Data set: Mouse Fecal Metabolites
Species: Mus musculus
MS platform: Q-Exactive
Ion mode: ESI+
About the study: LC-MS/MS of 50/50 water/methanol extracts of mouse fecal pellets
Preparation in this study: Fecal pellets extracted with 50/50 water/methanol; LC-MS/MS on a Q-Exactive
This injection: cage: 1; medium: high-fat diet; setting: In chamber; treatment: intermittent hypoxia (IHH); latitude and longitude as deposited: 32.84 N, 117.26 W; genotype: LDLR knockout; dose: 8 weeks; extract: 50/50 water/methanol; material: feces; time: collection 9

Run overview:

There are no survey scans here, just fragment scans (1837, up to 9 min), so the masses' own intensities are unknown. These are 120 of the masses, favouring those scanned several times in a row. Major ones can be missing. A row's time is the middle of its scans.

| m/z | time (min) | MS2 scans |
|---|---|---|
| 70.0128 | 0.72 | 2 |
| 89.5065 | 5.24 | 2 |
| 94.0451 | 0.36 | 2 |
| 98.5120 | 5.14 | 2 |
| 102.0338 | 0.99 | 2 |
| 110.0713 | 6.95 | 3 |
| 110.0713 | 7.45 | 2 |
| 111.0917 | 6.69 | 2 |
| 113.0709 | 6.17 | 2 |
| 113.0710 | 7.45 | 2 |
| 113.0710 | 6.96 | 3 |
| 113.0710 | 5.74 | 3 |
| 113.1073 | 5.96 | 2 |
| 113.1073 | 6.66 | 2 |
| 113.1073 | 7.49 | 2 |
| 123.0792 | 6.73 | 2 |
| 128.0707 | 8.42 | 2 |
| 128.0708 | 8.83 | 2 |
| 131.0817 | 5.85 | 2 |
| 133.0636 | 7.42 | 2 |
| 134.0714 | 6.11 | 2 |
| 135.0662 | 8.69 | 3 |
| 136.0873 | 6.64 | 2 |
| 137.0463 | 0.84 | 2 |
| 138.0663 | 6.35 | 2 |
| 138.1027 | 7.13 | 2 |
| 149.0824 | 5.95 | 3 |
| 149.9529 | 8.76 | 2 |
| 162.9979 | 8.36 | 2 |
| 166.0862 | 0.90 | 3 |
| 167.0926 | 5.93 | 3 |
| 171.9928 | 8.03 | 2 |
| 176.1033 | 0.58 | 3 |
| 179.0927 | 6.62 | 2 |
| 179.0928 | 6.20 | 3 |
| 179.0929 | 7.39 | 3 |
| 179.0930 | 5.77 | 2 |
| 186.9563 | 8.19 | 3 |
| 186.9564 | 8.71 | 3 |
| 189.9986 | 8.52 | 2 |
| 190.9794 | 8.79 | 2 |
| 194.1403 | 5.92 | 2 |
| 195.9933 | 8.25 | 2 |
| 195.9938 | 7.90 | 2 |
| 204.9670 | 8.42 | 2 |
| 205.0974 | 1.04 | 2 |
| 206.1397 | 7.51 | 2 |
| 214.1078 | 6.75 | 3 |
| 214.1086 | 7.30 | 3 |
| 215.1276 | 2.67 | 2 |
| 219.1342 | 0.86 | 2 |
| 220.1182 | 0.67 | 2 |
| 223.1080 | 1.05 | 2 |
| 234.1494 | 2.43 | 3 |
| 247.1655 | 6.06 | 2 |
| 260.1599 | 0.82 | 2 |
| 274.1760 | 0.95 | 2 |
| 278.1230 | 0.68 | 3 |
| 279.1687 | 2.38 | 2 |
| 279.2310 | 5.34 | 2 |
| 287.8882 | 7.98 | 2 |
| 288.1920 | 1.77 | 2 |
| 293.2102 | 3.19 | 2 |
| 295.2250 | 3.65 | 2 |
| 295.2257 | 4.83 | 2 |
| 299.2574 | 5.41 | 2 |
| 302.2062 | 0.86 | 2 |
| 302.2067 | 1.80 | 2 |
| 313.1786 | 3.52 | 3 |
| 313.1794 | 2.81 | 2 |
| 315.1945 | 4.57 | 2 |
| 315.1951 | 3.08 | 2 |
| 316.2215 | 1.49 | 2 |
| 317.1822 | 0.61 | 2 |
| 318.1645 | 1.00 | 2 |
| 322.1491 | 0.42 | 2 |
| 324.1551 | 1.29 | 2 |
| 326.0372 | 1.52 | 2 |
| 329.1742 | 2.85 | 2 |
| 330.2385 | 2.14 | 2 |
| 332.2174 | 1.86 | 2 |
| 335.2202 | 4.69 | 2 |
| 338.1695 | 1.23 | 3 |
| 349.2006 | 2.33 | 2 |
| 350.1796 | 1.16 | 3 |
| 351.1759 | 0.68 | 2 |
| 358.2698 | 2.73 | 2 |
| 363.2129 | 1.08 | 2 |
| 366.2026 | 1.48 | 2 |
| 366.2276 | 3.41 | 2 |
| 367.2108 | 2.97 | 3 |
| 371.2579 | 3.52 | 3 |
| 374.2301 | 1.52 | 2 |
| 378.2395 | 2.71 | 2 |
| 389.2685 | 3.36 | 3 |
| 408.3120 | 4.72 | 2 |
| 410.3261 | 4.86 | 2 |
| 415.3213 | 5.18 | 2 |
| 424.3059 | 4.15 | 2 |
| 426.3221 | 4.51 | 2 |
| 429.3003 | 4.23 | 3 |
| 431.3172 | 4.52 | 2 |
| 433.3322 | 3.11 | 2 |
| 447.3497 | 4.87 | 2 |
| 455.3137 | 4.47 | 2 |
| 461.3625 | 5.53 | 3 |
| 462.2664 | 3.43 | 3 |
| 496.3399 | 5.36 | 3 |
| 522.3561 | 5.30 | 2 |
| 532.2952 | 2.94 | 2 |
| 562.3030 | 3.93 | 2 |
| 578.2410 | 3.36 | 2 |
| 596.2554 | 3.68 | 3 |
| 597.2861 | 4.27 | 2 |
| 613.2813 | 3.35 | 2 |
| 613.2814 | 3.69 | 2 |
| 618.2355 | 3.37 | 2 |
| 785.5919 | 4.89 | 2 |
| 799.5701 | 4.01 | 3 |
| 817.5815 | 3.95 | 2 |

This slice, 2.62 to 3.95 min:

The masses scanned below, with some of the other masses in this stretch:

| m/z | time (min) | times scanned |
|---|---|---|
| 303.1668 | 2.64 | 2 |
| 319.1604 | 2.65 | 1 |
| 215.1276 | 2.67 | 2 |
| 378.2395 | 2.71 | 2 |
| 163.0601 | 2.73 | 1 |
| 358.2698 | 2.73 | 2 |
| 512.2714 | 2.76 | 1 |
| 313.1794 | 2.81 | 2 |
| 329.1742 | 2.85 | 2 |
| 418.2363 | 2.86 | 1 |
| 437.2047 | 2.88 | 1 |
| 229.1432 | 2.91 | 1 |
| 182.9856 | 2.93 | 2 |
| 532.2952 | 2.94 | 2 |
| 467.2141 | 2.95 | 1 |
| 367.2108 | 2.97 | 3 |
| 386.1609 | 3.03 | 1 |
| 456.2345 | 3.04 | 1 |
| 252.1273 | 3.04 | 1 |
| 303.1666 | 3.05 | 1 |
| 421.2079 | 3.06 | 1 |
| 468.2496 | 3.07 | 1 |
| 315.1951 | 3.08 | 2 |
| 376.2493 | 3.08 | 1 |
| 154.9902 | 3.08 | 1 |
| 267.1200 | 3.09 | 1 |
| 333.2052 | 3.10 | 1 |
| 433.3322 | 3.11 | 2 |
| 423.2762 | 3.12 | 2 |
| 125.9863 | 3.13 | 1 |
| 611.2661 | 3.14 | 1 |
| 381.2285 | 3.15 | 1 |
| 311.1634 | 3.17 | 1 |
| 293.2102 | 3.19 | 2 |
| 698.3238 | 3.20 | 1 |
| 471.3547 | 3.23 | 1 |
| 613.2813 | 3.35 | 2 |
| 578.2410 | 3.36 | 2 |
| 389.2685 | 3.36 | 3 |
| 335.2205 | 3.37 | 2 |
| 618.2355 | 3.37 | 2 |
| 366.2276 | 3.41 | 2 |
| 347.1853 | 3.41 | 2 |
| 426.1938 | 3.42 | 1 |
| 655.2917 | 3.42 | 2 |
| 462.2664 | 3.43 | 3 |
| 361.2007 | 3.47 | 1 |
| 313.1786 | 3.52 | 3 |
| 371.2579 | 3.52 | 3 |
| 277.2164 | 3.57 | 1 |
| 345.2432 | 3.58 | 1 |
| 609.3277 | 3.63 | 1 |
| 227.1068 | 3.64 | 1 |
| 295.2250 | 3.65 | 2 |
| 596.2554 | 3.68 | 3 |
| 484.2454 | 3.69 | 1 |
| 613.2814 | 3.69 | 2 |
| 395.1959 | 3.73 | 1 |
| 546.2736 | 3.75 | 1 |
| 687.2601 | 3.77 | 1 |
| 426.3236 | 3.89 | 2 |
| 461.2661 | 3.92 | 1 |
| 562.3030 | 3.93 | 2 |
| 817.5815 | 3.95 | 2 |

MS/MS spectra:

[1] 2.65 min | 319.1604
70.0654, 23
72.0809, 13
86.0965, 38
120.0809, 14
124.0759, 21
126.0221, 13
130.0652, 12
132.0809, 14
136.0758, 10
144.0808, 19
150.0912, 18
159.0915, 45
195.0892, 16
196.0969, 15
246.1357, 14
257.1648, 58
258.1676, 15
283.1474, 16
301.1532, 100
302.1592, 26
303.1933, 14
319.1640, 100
Formula C18H20F2N2O ([M+H]+), rings plus double bonds: 9. No structure assigned.
Annotated peaks:
- m/z 70.0654 C4H8N+
- m/z 72.0809 C4H10N+
- m/z 86.0965 C5H12N+
- m/z 124.0759 C7H10NO+
- m/z 136.0758 C8H10NO+
- m/z 144.0808 C10H10N+
- m/z 150.0912 C9H12NO+
- m/z 159.0915 C10H11N2+
- m/z 257.1648 C16H21N2O+ (C2F2 lost)
- m/z 301.1532 C18H19F2N2+ (H2O lost)
- m/z 319.1640 C18H21F2N2O+ (precursor)

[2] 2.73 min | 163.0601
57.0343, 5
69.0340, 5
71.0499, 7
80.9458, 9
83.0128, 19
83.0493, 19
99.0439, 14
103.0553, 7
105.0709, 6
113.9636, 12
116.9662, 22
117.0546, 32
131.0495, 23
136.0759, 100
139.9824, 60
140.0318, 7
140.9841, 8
The ion is C6H11O5+. Much of the strong signal is not assigned to this ion.

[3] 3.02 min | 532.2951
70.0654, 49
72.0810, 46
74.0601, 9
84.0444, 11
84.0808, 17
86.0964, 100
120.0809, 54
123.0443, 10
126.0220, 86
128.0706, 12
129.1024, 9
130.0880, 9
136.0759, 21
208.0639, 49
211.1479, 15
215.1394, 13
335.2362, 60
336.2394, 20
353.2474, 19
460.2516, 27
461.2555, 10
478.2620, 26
Likely formula C26H45NO8S ([M+H]+, ion C26H46NO8S+). Class: Steroids and steroid derivatives.
Structure candidates for C26H45NO8S [M+H]+, most likely first:
- CC(CCC(=O)NCCS(=O)(=O)O)C1CCC2(O)C3C(O)CC4CC(O)CC(O)C4(C)C3CCC12C, p=4%
- CC(CCC(=O)NCCS(=O)(=O)O)C1CCC2C3C(O)C(O)C4CC(O)CCC4(C)C3CC(O)C12C (in silico), p=3%
- CC(CCC(=O)NCCS(=O)(=O)O)C1C(O)CC2C3C(O)C(O)C4CC(O)CCC4(C)C3CCC21C (in silico), p=3%
- none of these, p=90%
Annotated peaks:
- m/z 70.0654 C4H8N+
- m/z 72.0810 C4H10N+
- m/z 74.0601 C3H8NO+
- m/z 84.0444 C4H6NO+
- m/z 84.0808 C5H10N+
- m/z 86.0964 C5H12N+
- m/z 120.0809 C8H10N+
- m/z 123.0443 C7H7O2+
- m/z 126.0220 C2H8NO3S+
- m/z 128.0706 C6H10NO2+
- m/z 136.0759 C8H10NO+
- m/z 208.0639 C7H14NO4S+
- m/z 211.1479 C16H19+
- m/z 335.2362 C24H31O+
- m/z 353.2474 C24H33O2+
- m/z 460.2516 C26H38NO4S+
- m/z 478.2620 C26H40NO5S+ (3 H2O lost)

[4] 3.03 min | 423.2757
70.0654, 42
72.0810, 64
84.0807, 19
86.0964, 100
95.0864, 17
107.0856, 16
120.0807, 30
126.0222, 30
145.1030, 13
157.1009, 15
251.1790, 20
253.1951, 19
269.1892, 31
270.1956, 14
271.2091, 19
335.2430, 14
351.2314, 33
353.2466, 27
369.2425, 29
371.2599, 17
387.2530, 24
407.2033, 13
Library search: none. Formula candidates: C25H35N4O2+ 0.30. Precursor loses 3 H2O to 369.2425. Small ions: 157.1009 C12H13+, 120.0807 C8H10N+, 107.0856 C8H11+, 95.0864 C7H11+, 86.0964 C5H12N+, 84.0807 C5H10N+, 72.0810 C4H10N+, 70.0654 C4H8N+.

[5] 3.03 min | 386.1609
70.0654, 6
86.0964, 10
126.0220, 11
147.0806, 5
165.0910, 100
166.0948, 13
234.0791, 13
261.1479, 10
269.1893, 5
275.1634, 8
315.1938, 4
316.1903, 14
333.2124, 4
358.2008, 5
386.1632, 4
Tentatively alpha-CEHC taurine, Cc1c(C)c2c(c(C)c1O)CCC(C)(CCC(=O)NCCS(=O)(=O)O)O2 (C18H27NO6S, [M+H]+).
Structure candidates for C18H27NO6S [M+H]+, most likely first:
- alpha-CEHC taurine, Cc1c(C)c2c(c(C)c1O)CCC(C)(CCC(=O)NCCS(=O)(=O)O)O2, p=66%
- none of these, p=34%
Annotated peaks:
- m/z 70.0654 C4H8N+
- m/z 86.0964 C5H12N+
- m/z 126.0220 C2H8NO3S+
- m/z 147.0806 C10H11O+
- m/z 165.0910 C10H13O2+
- m/z 234.0791 C9H16NO4S+
- m/z 261.1479 C16H21O3+
- m/z 275.1634 C17H23O3+
- m/z 386.1632 C18H28NO6S+ (precursor)

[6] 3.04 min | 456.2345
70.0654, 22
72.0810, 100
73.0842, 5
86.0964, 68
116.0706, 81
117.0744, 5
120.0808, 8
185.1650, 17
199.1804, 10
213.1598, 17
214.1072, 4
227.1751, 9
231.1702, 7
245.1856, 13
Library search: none. Formula candidates: C21H34N3O8+ 0.12. Small ions: 120.0808 C8H10N+, 116.0706 C5H10NO2+, 86.0964 C5H12N+, 72.0810 C4H10N+, 70.0654 C4H8N+.

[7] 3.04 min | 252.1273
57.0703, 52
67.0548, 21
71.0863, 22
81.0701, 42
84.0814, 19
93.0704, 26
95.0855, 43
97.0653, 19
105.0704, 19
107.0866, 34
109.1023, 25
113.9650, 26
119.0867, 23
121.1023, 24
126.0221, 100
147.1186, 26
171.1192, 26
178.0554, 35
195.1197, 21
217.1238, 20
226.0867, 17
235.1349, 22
Likely formula C10H21NO4S ([M+H]+, ion C10H22NO4S+). Class: Fatty Acyls.
Annotated peaks:
- m/z 57.0703 C4H9+
- m/z 67.0548 C5H7+
- m/z 71.0863 C5H11+
- m/z 81.0701 C6H9+
- m/z 84.0814 C5H10N+
- m/z 93.0704 C7H9+
- m/z 95.0855 C7H11+
- m/z 97.0653 C6H9O+
- m/z 105.0704 C8H9+
- m/z 107.0866 C8H11+
- m/z 109.1023 C8H13+
- m/z 121.1023 C9H13+
- m/z 126.0221 C2H8NO3S+

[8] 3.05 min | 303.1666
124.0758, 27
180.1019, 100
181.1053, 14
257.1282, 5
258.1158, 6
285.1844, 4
Best ion formula, uncertain: C12H23N4O5+. Possibly formed in the source.
Annotated peaks:
- m/z 124.0758 C7H10NO+
- m/z 180.1019 C10H14NO2+

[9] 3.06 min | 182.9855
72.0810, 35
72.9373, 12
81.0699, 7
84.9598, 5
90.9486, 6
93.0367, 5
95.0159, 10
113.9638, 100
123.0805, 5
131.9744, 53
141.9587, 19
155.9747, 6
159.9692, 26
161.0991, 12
Probably not a sample metabolite as such: iron adduct ion, FeC5H7N2O2+.

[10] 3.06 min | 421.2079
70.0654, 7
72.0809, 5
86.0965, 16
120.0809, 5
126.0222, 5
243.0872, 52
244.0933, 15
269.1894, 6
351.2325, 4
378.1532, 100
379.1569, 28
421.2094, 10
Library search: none. No formula scored well. Small ions: 120.0809 C8H10N+, 86.0965 C5H12N+, 72.0809 C4H10N+, 70.0654 C4H8N+.

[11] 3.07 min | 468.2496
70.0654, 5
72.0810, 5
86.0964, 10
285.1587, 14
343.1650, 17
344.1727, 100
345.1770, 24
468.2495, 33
Best ion formula, uncertain: C26H34N3O5+. The call may need more than this one scan.
Annotated peaks:
- m/z 70.0654 C4H8N+
- m/z 72.0810 C4H10N+
- m/z 86.0964 C5H12N+
- m/z 285.1587 C17H21N2O2+
- m/z 343.1650 C19H23N2O4+
- m/z 344.1727 C19H24N2O4+•
- m/z 468.2495 C26H34N3O5+ (precursor)

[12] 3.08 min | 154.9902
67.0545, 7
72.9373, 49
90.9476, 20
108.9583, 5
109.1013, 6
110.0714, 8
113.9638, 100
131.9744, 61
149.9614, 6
Likely inorganic or metal-containing ion.

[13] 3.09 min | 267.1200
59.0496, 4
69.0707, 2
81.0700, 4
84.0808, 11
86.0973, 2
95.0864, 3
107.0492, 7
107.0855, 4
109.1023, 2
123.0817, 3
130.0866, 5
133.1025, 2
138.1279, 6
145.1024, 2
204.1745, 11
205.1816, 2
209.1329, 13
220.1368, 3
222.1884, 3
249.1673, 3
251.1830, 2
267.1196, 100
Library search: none. No formula scored well. Small ions: 109.1023 C8H13+, 107.0855 C8H11+, 95.0864 C7H11+, 84.0808 C5H10N+, 81.0700 C6H9+, 69.0707 C5H9+, 59.0496 C3H7O+.

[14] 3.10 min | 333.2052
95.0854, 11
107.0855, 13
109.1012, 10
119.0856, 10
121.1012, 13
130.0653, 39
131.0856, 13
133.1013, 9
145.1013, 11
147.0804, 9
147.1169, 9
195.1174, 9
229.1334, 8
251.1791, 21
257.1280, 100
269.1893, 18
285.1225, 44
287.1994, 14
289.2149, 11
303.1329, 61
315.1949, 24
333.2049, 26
Likely formula C20H28O4 ([M+H]+, ion C20H29O4+). Much of the strong signal is not assigned to this ion.

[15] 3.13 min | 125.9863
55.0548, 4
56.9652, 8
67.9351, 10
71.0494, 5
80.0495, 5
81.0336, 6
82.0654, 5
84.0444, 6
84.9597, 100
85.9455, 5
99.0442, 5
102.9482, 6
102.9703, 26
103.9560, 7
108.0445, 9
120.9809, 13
Probably not a sample metabolite as such: calcium adduct ion, CaC3H4NO2+.

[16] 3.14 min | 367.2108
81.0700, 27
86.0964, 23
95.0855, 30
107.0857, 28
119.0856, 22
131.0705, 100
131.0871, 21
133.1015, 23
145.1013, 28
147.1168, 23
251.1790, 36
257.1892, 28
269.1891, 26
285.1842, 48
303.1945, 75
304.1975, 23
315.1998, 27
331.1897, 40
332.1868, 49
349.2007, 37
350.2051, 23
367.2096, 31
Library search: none. No formula scored well. Precursor loses H2O to 349.2007, 2 H2O to 331.1897, CH2O2 + H2O to 303.1945. Small ions: 147.1168 C11H15+, 145.1013 C11H13+, 133.1015 C10H13+, 119.0856 C9H11+, 107.0857 C8H11+, 95.0855 C7H11+, 86.0964 C5H12N+, 81.0700 C6H9+.

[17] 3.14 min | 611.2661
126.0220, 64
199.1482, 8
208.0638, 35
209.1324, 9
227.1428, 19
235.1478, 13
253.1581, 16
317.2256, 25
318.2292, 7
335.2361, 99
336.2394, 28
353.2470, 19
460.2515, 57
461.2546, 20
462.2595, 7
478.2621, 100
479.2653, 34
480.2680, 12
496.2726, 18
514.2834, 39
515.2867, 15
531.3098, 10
Likely formula C26H43NO10S2 ([M+NH4]+, ion C26H47N2O10S2+). Class: Steroids and steroid derivatives.
Annotated peaks:
- m/z 126.0220 C2H8NO3S+
- m/z 199.1482 C15H19+
- m/z 208.0638 C7H14NO4S+
- m/z 227.1428 C16H19O+
- m/z 460.2515 C22H38NO9+
- m/z 478.2621 C22H40NO10+
- m/z 514.2834 C26H44NO7S+ (H3NO3S lost)
- m/z 531.3098 C26H47N2O7S+ (SO3 lost)

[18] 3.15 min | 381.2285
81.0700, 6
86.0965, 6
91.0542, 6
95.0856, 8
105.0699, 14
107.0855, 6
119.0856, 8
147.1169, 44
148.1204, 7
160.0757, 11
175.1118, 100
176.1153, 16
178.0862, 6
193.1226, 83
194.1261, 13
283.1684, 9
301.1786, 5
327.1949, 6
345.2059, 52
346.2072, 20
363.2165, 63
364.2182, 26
Likely formula C21H32O6 ([M+H]+, ion C21H33O6+).
Annotated peaks:
- m/z 81.0700 C6H9+
- m/z 91.0542 C7H7+
- m/z 95.0856 C7H11+
- m/z 105.0699 C8H9+
- m/z 107.0855 C8H11+
- m/z 119.0856 C9H11+
- m/z 147.1169 C11H15+
- m/z 175.1118 C12H15O+
- m/z 193.1226 C12H17O2+
- m/z 283.1684 C19H23O2+
- m/z 301.1786 C19H25O3+
- m/z 327.1949 C21H27O3+ (3 H2O lost)
- m/z 345.2059 C21H29O4+ (2 H2O lost)
- m/z 363.2165 C21H31O5+ (H2O lost)

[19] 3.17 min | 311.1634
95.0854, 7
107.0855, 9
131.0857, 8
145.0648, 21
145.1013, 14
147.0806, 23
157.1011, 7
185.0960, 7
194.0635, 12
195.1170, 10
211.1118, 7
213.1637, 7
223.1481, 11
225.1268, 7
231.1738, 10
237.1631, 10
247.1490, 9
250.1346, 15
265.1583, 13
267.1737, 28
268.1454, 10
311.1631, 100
Precursor ion composition C20H23O3+; no structure assigned.
Annotated peaks:
- m/z 95.0854 C7H11+
- m/z 107.0855 C8H11+
- m/z 131.0857 C10H11+
- m/z 145.0648 C10H9O+
- m/z 145.1013 C11H13+
- m/z 147.0806 C10H11O+
- m/z 157.1011 C12H13+
- m/z 185.0960 C13H13O+
- m/z 195.1170 C15H15+
- m/z 211.1118 C15H15O+
- m/z 213.1637 C16H21+ (C4H2O3 lost)
- m/z 223.1481 C17H19+ (C3H4O3 lost)
- m/z 225.1268 C16H17O+ (C4H6O2 lost)
- m/z 237.1631 C18H21+ (C2H2O3 lost)
- m/z 247.1490 C19H19+ (CH2O2 + H2O lost)
- m/z 250.1346 C18H18O+•
- m/z 265.1583 C19H21O+ (CH2O2 lost)
- m/z 267.1737 C19H23O+ (CO2 lost)
- m/z 268.1454 C18H20O2+•
- m/z 311.1631 C20H23O3+ (precursor)

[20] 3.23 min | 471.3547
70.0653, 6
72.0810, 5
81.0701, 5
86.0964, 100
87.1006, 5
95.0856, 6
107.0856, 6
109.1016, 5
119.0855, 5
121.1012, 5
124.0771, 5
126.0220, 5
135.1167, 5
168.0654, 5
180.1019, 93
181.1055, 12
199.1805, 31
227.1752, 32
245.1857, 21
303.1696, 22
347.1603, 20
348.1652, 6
Likely formula C24H46N4O5 ([M+H]+, ion C24H47N4O5+).
Annotated peaks:
- m/z 70.0653 C4H8N+
- m/z 72.0810 C4H10N+
- m/z 81.0701 C6H9+
- m/z 86.0964 C5H12N+
- m/z 95.0856 C7H11+
- m/z 107.0856 C8H11+
- m/z 109.1016 C8H13+
- m/z 119.0855 C9H11+
- m/z 121.1012 C9H13+
- m/z 135.1167 C10H15+
- m/z 168.0654 C8H10NO3+
- m/z 180.1019 C10H14NO2+
- m/z 199.1805 C11H23N2O+
- m/z 227.1752 C12H23N2O2+
- m/z 245.1857 C12H25N2O3+

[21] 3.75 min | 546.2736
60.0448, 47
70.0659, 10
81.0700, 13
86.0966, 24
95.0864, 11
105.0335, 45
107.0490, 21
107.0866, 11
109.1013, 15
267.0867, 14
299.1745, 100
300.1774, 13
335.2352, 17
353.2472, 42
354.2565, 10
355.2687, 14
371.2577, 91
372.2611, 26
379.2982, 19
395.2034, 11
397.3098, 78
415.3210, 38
Best ion formula, uncertain: C26H44NO9S+.
Annotated peaks:
- m/z 81.0700 C6H9+
- m/z 95.0864 C7H11+
- m/z 105.0335 C7H5O+
- m/z 107.0490 C7H7O+
- m/z 107.0866 C8H11+
- m/z 109.1013 C8H13+
- m/z 267.0867 C13H15O6+
- m/z 299.1745 C15H25NO5+•
- m/z 335.2352 C24H31O+
- m/z 353.2472 C24H33O2+
- m/z 355.2687 C21H39O2S+
- m/z 371.2577 C24H35O3+
- m/z 395.2034 C25H31O2S+

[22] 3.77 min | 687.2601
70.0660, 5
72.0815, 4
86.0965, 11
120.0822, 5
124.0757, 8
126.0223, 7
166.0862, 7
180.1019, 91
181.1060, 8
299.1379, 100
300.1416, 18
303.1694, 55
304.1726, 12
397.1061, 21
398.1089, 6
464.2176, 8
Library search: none. No formula scored well. Small ions: 86.0965 C5H12N+, 70.0660 C4H8N+.

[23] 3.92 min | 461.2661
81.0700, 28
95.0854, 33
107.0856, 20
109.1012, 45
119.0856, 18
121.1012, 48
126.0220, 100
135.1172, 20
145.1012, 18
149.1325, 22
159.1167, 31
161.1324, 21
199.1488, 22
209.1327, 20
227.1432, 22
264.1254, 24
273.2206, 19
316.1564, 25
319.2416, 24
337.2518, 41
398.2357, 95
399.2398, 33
Best ion formula, uncertain: C22H41N2O6S+. Another ion of the same compound would help confirm this.
Annotated peaks:
- m/z 81.0700 C6H9+
- m/z 95.0854 C7H11+
- m/z 107.0856 C8H11+
- m/z 109.1012 C8H13+
- m/z 119.0856 C9H11+
- m/z 121.1012 C9H13+
- m/z 126.0220 C2H8NO3S+
- m/z 135.1172 C10H15+
- m/z 145.1012 C11H13+
- m/z 149.1325 C11H17+
- m/z 159.1167 C12H15+
- m/z 161.1324 C12H17+
- m/z 199.1488 C15H19+
- m/z 227.1432 C16H19O+
- m/z 264.1254 C11H22NO4S+
- m/z 273.2206 C19H29O+
- m/z 316.1564 C15H26NO4S+
- m/z 319.2416 C16H35N2O2S+
- m/z 337.2518 C16H37N2O3S+
- m/z 398.2357 C21H36NO4S+ (CH5NO2 lost)

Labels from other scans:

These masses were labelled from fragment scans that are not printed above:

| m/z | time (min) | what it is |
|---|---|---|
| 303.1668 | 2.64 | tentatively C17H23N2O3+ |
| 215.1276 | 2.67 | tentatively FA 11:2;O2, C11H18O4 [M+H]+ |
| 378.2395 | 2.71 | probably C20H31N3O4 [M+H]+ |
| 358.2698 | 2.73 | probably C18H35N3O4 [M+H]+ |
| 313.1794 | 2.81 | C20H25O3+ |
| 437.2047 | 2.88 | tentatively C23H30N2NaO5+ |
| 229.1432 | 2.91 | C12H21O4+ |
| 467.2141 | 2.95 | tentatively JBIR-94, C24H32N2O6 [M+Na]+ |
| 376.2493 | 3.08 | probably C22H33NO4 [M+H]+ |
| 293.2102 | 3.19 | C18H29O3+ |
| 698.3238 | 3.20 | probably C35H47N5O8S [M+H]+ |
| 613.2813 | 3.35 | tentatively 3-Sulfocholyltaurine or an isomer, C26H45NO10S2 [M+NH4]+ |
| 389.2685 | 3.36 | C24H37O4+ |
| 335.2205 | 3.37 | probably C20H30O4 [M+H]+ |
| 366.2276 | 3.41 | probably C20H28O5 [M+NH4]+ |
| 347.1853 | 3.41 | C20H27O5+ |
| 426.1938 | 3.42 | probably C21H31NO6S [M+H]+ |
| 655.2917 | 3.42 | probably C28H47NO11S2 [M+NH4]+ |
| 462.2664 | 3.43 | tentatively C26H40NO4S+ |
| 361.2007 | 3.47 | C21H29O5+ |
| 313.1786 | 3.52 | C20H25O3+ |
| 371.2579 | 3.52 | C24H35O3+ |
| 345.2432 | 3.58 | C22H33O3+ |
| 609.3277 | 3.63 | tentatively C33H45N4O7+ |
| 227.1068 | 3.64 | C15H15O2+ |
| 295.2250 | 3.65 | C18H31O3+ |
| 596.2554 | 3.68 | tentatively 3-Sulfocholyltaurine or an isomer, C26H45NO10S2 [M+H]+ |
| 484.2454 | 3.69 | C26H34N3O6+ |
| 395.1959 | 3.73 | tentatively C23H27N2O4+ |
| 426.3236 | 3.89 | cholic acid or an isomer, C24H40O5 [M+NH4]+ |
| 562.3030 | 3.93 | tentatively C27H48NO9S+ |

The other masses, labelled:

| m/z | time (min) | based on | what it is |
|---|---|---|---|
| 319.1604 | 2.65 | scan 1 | probably C18H20F2N2O [M+H]+ |
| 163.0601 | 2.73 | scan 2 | probably C6H11O5+ (the spectrum may be mixed) |
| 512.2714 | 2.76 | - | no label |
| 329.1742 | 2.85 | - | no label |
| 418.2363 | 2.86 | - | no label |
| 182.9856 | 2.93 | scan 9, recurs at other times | probably an iron adduct ion (perhaps background, or a peak's tail) |
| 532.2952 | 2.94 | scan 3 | probably C26H45NO8S [M+H]+ |
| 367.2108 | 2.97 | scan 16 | no label |
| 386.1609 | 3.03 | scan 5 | tentatively alpha-CEHC taurine, C18H27NO6S [M+H]+ |
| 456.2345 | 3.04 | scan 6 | no label |
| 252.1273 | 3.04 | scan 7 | probably C10H21NO4S [M+H]+ |
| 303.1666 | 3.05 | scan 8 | tentatively C12H23N4O5+ |
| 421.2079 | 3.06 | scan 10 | no label |
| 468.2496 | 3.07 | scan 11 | tentatively C26H34N3O5+ |
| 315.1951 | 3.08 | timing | probably [M+H-H2O]+ of the molecule that gives 333.2052 (C20H28O4) |
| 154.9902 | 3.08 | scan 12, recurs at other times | probably an inorganic or metal-containing ion (perhaps background, or a peak's tail) |
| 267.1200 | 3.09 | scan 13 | no label |
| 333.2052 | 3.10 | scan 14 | probably C20H28O4 [M+H]+ (the spectrum may be mixed) |
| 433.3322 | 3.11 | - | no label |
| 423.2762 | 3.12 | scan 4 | no label |
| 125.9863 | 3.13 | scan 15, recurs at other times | probably a calcium adduct ion (perhaps background, or a peak's tail) |
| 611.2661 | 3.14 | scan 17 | probably C26H43NO10S2 [M+NH4]+ |
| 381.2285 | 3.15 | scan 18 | probably C21H32O6 [M+H]+ |
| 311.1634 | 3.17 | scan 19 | C20H23O3+ |
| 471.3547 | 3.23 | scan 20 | probably C24H46N4O5 [M+H]+ |
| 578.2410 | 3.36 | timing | probably [M+H-H2O]+ of the molecule that gives 613.2813 (tentatively 3-Sulfocholyltaurine or an isomer) |
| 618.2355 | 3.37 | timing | probably [M+Na]+ of the molecule that gives 613.2813 (tentatively 3-Sulfocholyltaurine or an isomer) |
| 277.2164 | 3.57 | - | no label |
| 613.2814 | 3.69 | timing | probably [M+NH4]+ of the molecule that gives 596.2554 (tentatively 3-Sulfocholyltaurine or an isomer) |
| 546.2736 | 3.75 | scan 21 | tentatively C26H44NO9S+ |
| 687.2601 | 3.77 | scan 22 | no label |
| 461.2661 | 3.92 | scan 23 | tentatively C22H41N2O6S+ |
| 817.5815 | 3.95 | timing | probably [2M+H]+ of the molecule that gives 426.3236 (cholic acid or an isomer) |

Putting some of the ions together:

- At 3.10 min, 2 masses probably come from one molecule, C20H28O4: 333.2052 [M+H]+ and 315.1951 [M+H-H2O]+.
- At 3.35 min, 3 masses probably come from one molecule, tentatively 3-Sulfocholyltaurine or an isomer (C26H45NO10S2): 613.2813 [M+NH4]+, 618.2355 [M+Na]+ and 578.2410 [M+H-H2O]+.
- At 3.68 min, 2 masses probably come from one molecule, tentatively 3-Sulfocholyltaurine or an isomer (C26H45NO10S2): 596.2554 [M+H]+ and 613.2814 [M+NH4]+.
- At 3.89 min, 2 masses probably come from one molecule, cholic acid or an isomer (C24H40O5): 426.3236 [M+NH4]+ and 817.5815 [2M+H]+.